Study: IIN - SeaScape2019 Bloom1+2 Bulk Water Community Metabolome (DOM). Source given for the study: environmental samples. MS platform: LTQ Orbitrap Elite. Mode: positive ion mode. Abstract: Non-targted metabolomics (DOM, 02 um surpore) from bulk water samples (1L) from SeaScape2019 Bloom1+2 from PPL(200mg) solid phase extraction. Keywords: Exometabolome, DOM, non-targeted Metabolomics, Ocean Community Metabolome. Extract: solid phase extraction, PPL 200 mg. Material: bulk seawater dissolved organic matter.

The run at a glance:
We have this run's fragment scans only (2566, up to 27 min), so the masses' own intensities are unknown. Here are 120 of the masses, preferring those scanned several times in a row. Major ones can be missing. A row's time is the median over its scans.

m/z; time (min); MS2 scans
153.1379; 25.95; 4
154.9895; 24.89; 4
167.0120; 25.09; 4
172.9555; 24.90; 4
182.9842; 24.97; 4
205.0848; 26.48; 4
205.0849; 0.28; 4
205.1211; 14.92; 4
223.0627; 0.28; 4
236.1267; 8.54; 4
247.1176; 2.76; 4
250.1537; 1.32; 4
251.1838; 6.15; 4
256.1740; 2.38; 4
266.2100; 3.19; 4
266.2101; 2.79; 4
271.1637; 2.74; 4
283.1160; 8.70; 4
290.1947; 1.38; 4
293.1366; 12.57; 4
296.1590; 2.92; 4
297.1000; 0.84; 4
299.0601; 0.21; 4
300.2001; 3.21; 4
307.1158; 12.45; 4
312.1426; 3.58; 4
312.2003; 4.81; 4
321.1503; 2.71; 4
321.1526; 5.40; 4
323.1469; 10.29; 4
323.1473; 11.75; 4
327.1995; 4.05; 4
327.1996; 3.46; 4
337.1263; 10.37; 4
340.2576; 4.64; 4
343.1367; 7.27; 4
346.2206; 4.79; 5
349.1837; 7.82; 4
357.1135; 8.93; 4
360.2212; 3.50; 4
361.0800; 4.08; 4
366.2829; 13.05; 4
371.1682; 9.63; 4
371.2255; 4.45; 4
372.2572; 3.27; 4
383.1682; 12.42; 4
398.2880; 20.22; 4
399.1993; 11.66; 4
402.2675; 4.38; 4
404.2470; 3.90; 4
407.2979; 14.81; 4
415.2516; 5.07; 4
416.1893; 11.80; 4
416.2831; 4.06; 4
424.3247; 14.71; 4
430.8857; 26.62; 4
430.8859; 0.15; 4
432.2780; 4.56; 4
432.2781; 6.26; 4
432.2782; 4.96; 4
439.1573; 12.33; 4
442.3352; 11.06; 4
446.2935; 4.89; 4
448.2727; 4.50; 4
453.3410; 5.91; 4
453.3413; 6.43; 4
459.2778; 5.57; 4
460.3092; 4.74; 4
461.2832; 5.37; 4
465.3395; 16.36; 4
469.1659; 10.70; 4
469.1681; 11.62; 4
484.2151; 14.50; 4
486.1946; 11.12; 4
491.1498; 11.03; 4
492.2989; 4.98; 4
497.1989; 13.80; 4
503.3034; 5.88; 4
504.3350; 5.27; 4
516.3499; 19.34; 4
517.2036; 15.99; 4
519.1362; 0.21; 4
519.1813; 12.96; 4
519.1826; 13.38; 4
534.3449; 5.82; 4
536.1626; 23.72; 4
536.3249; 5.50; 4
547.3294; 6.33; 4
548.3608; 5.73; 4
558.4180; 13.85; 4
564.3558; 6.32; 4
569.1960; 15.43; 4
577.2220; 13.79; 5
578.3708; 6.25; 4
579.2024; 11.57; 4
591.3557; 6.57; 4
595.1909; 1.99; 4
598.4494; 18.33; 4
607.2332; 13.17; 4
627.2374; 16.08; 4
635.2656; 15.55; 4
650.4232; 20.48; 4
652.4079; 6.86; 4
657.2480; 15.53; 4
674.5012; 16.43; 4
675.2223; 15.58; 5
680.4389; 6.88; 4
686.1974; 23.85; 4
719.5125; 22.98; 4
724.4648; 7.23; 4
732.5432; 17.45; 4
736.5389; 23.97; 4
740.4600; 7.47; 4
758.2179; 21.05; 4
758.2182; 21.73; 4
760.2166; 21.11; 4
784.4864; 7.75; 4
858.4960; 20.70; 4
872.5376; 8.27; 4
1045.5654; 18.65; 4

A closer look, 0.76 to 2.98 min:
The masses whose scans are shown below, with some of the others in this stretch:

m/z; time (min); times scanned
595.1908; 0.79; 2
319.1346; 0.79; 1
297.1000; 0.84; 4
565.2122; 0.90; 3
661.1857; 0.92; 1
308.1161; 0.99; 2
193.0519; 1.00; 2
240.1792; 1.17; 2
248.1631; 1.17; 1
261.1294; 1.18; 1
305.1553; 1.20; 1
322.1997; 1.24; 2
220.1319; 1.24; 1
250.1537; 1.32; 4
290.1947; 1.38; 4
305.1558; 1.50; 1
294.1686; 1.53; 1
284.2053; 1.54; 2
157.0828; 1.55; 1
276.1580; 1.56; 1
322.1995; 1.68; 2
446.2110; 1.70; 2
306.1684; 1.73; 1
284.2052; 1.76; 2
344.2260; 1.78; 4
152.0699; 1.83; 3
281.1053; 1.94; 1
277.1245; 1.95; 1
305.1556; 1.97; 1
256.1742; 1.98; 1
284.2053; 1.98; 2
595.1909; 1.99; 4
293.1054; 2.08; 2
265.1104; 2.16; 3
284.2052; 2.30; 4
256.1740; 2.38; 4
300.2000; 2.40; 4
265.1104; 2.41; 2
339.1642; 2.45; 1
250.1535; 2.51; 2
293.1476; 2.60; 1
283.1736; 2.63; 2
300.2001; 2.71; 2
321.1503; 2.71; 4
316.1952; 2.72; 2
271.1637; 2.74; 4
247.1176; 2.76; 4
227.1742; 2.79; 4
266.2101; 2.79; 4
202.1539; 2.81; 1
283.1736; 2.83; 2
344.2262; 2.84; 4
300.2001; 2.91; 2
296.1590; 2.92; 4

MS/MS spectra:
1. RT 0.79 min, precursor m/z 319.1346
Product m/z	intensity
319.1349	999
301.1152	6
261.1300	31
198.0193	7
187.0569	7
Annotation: Composition C12H24NaO8+; not identified further.
Peak assignments: 187.0569 C6H12NaO5+; 261.1300 C10H22NaO6+ (C2H2O2 lost); 319.1349 C12H24NaO8+ (precursor)

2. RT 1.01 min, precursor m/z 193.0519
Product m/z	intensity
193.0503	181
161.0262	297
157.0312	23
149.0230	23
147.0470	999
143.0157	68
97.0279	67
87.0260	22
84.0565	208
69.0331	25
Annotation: C7H13O4S+; most likely C7H12O4S as [M+H]+. No structure assigned.
Peak assignments: 97.0279 C5H5O2+; 143.0157 C6H7O2S+; 147.0470 C6H11O2S+ (CH2O2 lost); 161.0262 C6H9O3S+ (CH4O lost); 193.0503 C7H13O4S+ (precursor)

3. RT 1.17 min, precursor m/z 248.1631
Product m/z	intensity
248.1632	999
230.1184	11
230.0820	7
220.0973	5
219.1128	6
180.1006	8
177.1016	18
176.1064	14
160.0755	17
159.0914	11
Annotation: Composition C15H22NO2+; not identified further.

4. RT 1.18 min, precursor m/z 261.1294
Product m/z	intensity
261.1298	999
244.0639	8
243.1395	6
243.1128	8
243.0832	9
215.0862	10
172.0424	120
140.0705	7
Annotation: Composition C10H22NaO6+; not identified further. Another ion of the same compound would help confirm this.

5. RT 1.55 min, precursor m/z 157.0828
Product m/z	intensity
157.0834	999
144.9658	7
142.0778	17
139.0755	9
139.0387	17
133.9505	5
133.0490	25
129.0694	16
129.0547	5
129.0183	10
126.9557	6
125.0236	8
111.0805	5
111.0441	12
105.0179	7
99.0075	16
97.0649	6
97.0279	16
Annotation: Small ions: 111.0441 C6H7O2+, 97.0279 C5H5O2+.

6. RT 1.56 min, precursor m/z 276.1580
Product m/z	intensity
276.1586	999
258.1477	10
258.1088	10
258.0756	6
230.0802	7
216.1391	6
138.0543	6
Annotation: Tentative composition C16H22NO3+.

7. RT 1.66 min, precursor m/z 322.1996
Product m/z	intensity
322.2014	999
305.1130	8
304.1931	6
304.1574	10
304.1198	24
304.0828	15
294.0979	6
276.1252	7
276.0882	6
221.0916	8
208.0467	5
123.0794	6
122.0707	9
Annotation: Tentative composition C18H28NO4+. The call may need more than this one scan.

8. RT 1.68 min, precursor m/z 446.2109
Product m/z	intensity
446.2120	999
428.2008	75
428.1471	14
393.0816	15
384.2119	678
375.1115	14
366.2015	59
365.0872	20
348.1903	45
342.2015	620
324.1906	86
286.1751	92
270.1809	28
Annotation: Precursor loses H2O to 428.2008. Ranked ion formulas (unconfirmed): C19H32N3O9+ 0.85. Top candidate: [M+H]+ of C19H31N3O9. Assuming C19H32N3O9+: fragment formulas: 428.2008 C19H30N3O8+, 384.2119 C18H30N3O6+, 366.2015 C18H28N3O5+, 348.1903 C18H26N3O4+, 342.2015 C16H28N3O5+, 324.1906 C16H26N3O4+, 286.1751 C13H24N3O4+, 270.1809 C13H24N3O3+.

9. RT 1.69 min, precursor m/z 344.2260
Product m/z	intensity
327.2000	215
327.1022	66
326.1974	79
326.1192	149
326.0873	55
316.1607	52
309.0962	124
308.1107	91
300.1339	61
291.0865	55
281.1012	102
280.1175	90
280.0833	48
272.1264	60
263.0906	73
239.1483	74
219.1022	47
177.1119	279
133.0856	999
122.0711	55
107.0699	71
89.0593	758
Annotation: [M+NH4]+ of C14H30O8; best candidate, uncertain: heptaethylene glycol, OCCOCCOCCOCCOCCOCCOCCO. This scan alone may not settle the call.
Peak assignments: 89.0593 C4H9O2+; 107.0699 C4H11O3+; 133.0856 C6H13O3+; 177.1119 C8H17O4+; 239.1483 C10H23O6+; 327.2000 C14H31O8+ (NH3 lost)
Structure candidates for C14H30O8 [M+NH4]+, most likely first: heptaethylene glycol, OCCOCCOCCOCCOCCOCCOCCO 0.58; something else 0.42

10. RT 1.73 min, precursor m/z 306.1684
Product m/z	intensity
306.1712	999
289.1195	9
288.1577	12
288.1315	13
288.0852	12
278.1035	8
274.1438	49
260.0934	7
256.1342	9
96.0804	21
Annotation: Precursor loses H2O to 288.1577, CH4O to 274.1438. Small ions: 96.0804 C6H10N+.

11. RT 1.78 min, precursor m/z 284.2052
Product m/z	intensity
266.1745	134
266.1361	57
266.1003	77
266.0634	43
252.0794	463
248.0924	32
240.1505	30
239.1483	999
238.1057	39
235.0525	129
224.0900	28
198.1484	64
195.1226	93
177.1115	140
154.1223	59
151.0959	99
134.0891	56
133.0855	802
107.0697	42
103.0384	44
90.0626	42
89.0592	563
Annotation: C12H30NO6+; most likely C12H26O6 as [M+NH4]+. No structure assigned.
Peak assignments: 89.0592 C4H9O2+; 103.0384 C4H7O3+; 107.0697 C4H11O3+; 133.0855 C6H13O3+; 151.0959 C6H15O4+; 154.1223 C9H16NO+; 195.1226 C8H19O5+ (C4H11NO lost); 198.1484 C11H20NO2+; 239.1483 C10H23O6+ (C2H7N lost)

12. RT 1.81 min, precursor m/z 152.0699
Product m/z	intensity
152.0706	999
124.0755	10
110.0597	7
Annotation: Composition C8H10NO2+; not identified further.
Peak assignments: 110.0597 C6H8NO+ (C2H2O lost); 124.0755 C7H10NO+ (CO lost); 152.0706 C8H10NO2+ (precursor)

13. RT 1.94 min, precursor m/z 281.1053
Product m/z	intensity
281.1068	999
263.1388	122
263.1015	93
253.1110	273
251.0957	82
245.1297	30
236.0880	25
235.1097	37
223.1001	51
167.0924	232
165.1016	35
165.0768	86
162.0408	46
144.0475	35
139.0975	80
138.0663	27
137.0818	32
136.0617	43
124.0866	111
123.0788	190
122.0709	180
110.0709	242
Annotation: Tentative composition C12H17N4O2S+. The call may need more than this one scan.
Peak assignments: 110.0709 C5H8N3+; 122.0709 C6H8N3+; 123.0788 C6H9N3+•; 124.0866 C6H10N3+; 136.0617 C7H8N2O+•; 137.0818 C6H9N4+; 138.0663 C6H8N3O+; 139.0975 C6H11N4+; 144.0475 C6H10NOS+; 162.0408 C8H6N2O2+•; 165.0768 C7H9N4O+; 165.1016 C9H13N2O+; 167.0924 C7H11N4O+; 223.1001 C10H15N4S+ (C2H2O2 lost); 251.0957 C11H15N4OS+ (CH2O lost); 253.1110 C11H17N4OS+ (CO lost); 281.1068 C12H17N4O2S+ (precursor)
Structure candidates, most likely first: Cc1ncc(Cn2c(C)c(CCO)sc2=O)c(N)n1 as [M+H]+ 0.24; Cc1ncc(C[n+]2csc(CCOO)c2C)c(N)n1 as [M]+ 0.03; something else 0.73

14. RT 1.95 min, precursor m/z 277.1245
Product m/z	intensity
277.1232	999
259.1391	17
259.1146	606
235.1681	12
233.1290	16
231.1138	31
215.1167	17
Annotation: Precursor loses H2O to 259.1146. Ranked ion formulas (unconfirmed): C16H21O2S+ 0.65. Top candidate: [M+H]+ of C16H20O2S.

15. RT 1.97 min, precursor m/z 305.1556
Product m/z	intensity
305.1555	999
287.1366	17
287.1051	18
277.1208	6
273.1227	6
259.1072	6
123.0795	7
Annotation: Tentative composition C12H26NaO7+. Another ion of the same compound would help confirm this.

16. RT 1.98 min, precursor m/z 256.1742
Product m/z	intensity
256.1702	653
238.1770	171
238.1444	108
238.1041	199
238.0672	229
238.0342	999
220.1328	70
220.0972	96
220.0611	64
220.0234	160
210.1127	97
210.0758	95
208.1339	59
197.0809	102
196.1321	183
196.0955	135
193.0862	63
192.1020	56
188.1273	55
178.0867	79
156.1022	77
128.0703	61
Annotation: Tentative composition C10H26NO6+. Another ion of the same compound would help confirm this.

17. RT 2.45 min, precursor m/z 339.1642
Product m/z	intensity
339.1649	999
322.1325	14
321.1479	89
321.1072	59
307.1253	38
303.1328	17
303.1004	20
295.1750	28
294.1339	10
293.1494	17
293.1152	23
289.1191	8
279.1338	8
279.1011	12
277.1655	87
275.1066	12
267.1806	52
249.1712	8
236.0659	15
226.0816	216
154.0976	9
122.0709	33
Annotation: Tentative composition C15H23N4O5+. The call may need more than this one scan.
Peak assignments: 122.0709 C6H8N3+; 154.0976 C7H12N3O+; 226.0816 C9H12N3O4+; 236.0659 C10H10N3O4+; 267.1806 C13H23N4O2+ (C2O3 lost); 277.1655 C14H21N4O2+ (CH2O3 lost); 295.1750 C14H23N4O3+ (CO2 lost); 339.1649 C15H23N4O5+ (precursor)
Structure candidates for C15H22N4O5 [M+H]+, most likely first: CC(C)CC(NC(=O)C1OC1C(=O)O)C(=O)NCCc1cnc[nH]1 (in silico) 0.11; something else 0.89

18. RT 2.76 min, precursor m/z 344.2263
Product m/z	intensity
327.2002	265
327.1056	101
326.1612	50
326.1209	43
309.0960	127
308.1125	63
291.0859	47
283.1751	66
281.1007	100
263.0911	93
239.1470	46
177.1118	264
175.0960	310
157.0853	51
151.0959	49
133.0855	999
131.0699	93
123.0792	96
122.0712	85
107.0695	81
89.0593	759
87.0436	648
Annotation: [M+NH4]+ of C14H30O8; best candidate, uncertain: heptaethylene glycol, OCCOCCOCCOCCOCCOCCOCCO.
Peak assignments: 87.0436 C4H7O2+; 89.0593 C4H9O2+; 107.0695 C4H11O3+; 123.0792 C8H11O+; 131.0699 C6H11O3+; 133.0855 C6H13O3+; 151.0959 C6H15O4+; 157.0853 C8H13O3+; 175.0960 C8H15O4+; 177.1118 C8H17O4+; 327.2002 C14H31O8+ (NH3 lost)
Structure candidates for C14H30O8 [M+NH4]+, most likely first: heptaethylene glycol, OCCOCCOCCOCCOCCOCCOCCO 0.55; something else 0.45

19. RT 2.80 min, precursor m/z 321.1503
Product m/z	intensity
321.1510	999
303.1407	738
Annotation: Precursor loses H2O to 303.1407. Ranked ion formulas (unconfirmed): C18H25O3S+ 0.89. Top candidate: [M+H]+ of C18H24O3S.

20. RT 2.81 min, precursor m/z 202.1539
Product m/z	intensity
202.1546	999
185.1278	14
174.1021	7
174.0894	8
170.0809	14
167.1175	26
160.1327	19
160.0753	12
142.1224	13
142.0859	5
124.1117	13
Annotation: C9H20N3O2+; most likely C9H19N3O2 as [M+H]+. No structure assigned.
Peak assignments: 124.1117 C8H14N+ (CH6N2O2 lost); 142.0859 C7H12NO2+ (C2H8N2 lost); 142.1224 C8H16NO+ (CH4N2O lost); 160.1327 C8H18NO2+ (CH2N2 lost); 167.1175 C9H15N2O+ (H2O + NH3 lost); 185.1278 C9H17N2O2+ (NH3 lost); 202.1546 C9H20N3O2+ (precursor)
Structure candidates for C9H19N3O2 [M+H]+, most likely first: 8-(diaminomethylideneamino)octanoic acid, NC(N)=NCCCCCCCC(=O)O 0.41; something else 0.59

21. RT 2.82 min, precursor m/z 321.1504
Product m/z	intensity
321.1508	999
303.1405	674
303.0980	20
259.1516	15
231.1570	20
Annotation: Precursor loses H2O to 303.1405. Ranked ion formulas (unconfirmed): C18H25O3S+ 0.24.

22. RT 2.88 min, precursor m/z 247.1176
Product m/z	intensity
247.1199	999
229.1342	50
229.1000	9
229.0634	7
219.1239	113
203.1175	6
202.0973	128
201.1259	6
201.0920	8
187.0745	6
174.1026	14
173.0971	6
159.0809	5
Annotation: Precursor loses CO to 219.1239, CH3NO to 202.0973.

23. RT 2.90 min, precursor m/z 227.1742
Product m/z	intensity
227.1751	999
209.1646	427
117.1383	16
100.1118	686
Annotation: [M+H]+ of C12H22N2O2; best candidate, uncertain: 1,8-diazacyclotetradecane-2,7-dione, O=C1CCCCC(=O)NCCCCCCN1.
Peak assignments: 100.1118 C6H14N+; 209.1646 C12H21N2O+ (H2O lost); 227.1751 C12H23N2O2+ (precursor)
Structure candidates for C12H22N2O2 [M+H]+, most likely first: 1,8-diazacyclotetradecane-2,7-dione, O=C1CCCCC(=O)NCCCCCCN1 0.65; something else 0.35

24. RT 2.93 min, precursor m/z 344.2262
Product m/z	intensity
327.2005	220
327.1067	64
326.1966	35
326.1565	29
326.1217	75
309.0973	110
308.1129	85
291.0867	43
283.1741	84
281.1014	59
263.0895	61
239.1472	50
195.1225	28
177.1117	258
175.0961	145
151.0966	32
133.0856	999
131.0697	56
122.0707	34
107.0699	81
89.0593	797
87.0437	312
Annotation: [M+NH4]+ of C14H30O8; best candidate, uncertain: heptaethylene glycol, OCCOCCOCCOCCOCCOCCOCCO.
Peak assignments: 87.0437 C4H7O2+; 89.0593 C4H9O2+; 107.0699 C4H11O3+; 131.0697 C6H11O3+; 133.0856 C6H13O3+; 175.0961 C8H15O4+; 177.1117 C8H17O4+; 239.1472 C10H23O6+; 283.1741 C12H27O7+ (C2H7NO lost); 327.2005 C14H31O8+ (NH3 lost)
Structure candidates for C14H30O8 [M+NH4]+, most likely first: heptaethylene glycol, OCCOCCOCCOCCOCCOCCOCCO 0.55; something else 0.45

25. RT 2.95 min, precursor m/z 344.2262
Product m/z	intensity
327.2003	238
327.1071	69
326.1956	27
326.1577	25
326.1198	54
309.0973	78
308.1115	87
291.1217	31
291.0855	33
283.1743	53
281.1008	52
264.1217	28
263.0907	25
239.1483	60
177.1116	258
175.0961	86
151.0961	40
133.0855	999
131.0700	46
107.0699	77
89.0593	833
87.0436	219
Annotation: [M+NH4]+ of C14H30O8; probably heptaethylene glycol, OCCOCCOCCOCCOCCOCCOCCO or a near isomer.
Peak assignments: 87.0436 C4H7O2+; 89.0593 C4H9O2+; 107.0699 C4H11O3+; 131.0700 C6H11O3+; 133.0855 C6H13O3+; 151.0961 C6H15O4+; 175.0961 C8H15O4+; 177.1116 C8H17O4+; 239.1483 C10H23O6+; 283.1743 C12H27O7+ (C2H7NO lost); 327.2003 C14H31O8+ (NH3 lost)
Structure candidates for C14H30O8 [M+NH4]+, most likely first: heptaethylene glycol, OCCOCCOCCOCCOCCOCCOCCO 0.31; something else 0.69

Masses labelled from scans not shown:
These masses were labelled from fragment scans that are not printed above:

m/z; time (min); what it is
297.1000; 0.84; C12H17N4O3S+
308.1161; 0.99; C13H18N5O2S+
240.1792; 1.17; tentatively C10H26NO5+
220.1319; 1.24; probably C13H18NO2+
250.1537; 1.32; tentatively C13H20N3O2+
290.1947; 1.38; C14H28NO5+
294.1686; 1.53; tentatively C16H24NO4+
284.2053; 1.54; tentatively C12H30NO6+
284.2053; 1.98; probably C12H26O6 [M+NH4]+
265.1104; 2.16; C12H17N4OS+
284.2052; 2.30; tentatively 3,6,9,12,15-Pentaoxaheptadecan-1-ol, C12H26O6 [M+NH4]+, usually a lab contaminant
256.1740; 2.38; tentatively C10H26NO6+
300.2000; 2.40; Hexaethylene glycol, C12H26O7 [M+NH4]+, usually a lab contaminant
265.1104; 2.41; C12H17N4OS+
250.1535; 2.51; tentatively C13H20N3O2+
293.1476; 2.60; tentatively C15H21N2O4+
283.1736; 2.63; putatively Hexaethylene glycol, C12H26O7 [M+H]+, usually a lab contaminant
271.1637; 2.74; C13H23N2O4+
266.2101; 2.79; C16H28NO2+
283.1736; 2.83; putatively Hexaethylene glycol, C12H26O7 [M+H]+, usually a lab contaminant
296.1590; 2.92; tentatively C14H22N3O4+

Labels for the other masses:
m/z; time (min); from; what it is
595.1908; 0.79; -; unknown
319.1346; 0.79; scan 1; C12H24NaO8+
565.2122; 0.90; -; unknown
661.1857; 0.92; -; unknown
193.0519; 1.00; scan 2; probably C7H12O4S [M+H]+
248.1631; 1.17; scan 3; probably C15H22NO2+
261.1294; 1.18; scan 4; probably C10H22NaO6+
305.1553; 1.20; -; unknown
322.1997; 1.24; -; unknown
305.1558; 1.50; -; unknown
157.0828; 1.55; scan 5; unknown
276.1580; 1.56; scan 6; tentatively C16H22NO3+
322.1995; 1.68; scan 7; tentatively C18H28NO4+
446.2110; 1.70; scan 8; unknown
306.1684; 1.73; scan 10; unknown
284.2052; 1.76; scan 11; probably C12H26O6 [M+NH4]+
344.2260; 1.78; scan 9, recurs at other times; tentatively heptaethylene glycol, C14H30O8 [M+NH4]+, usually a lab contaminant (perhaps background, or a peak's tail)
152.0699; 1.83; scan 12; C8H10NO2+
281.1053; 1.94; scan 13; tentatively C12H17N4O2S+
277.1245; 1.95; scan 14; unknown
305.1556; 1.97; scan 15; tentatively C12H26NaO7+
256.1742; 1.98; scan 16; tentatively C10H26NO6+
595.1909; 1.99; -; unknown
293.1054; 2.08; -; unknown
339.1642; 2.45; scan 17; tentatively C15H23N4O5+
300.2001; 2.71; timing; probably [M+NH4]+ of the molecule that gives 283.1736 (putatively Hexaethylene glycol), usually a lab contaminant
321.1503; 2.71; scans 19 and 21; unknown
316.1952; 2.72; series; likely a PEG-type polymer or detergent, one of a series 44.026 Da apart in neutral mass
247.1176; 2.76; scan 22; unknown
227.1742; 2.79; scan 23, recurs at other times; tentatively 1,8-diazacyclotetradecane-2,7-dione, C12H22N2O2 [M+H]+, usually a lab contaminant (perhaps background, or a peak's tail)
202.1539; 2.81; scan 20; probably C9H19N3O2 [M+H]+
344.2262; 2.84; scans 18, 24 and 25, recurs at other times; likely heptaethylene glycol or an isomer, C14H30O8 [M+NH4]+, usually a lab contaminant (perhaps background, or a peak's tail)
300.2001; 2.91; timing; probably [M+NH4]+ of the molecule that gives 283.1736 (putatively Hexaethylene glycol), usually a lab contaminant

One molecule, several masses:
- At 2.63 min, 2 masses probably come from one molecule, putatively Hexaethylene glycol (C12H26O7), usually a lab contaminant: 283.1736 [M+H]+ and 300.2001 [M+NH4]+.
- At 2.83 min, 2 masses probably come from one molecule, putatively Hexaethylene glycol (C12H26O7), usually a lab contaminant: 283.1736 [M+H]+ and 300.2001 [M+NH4]+.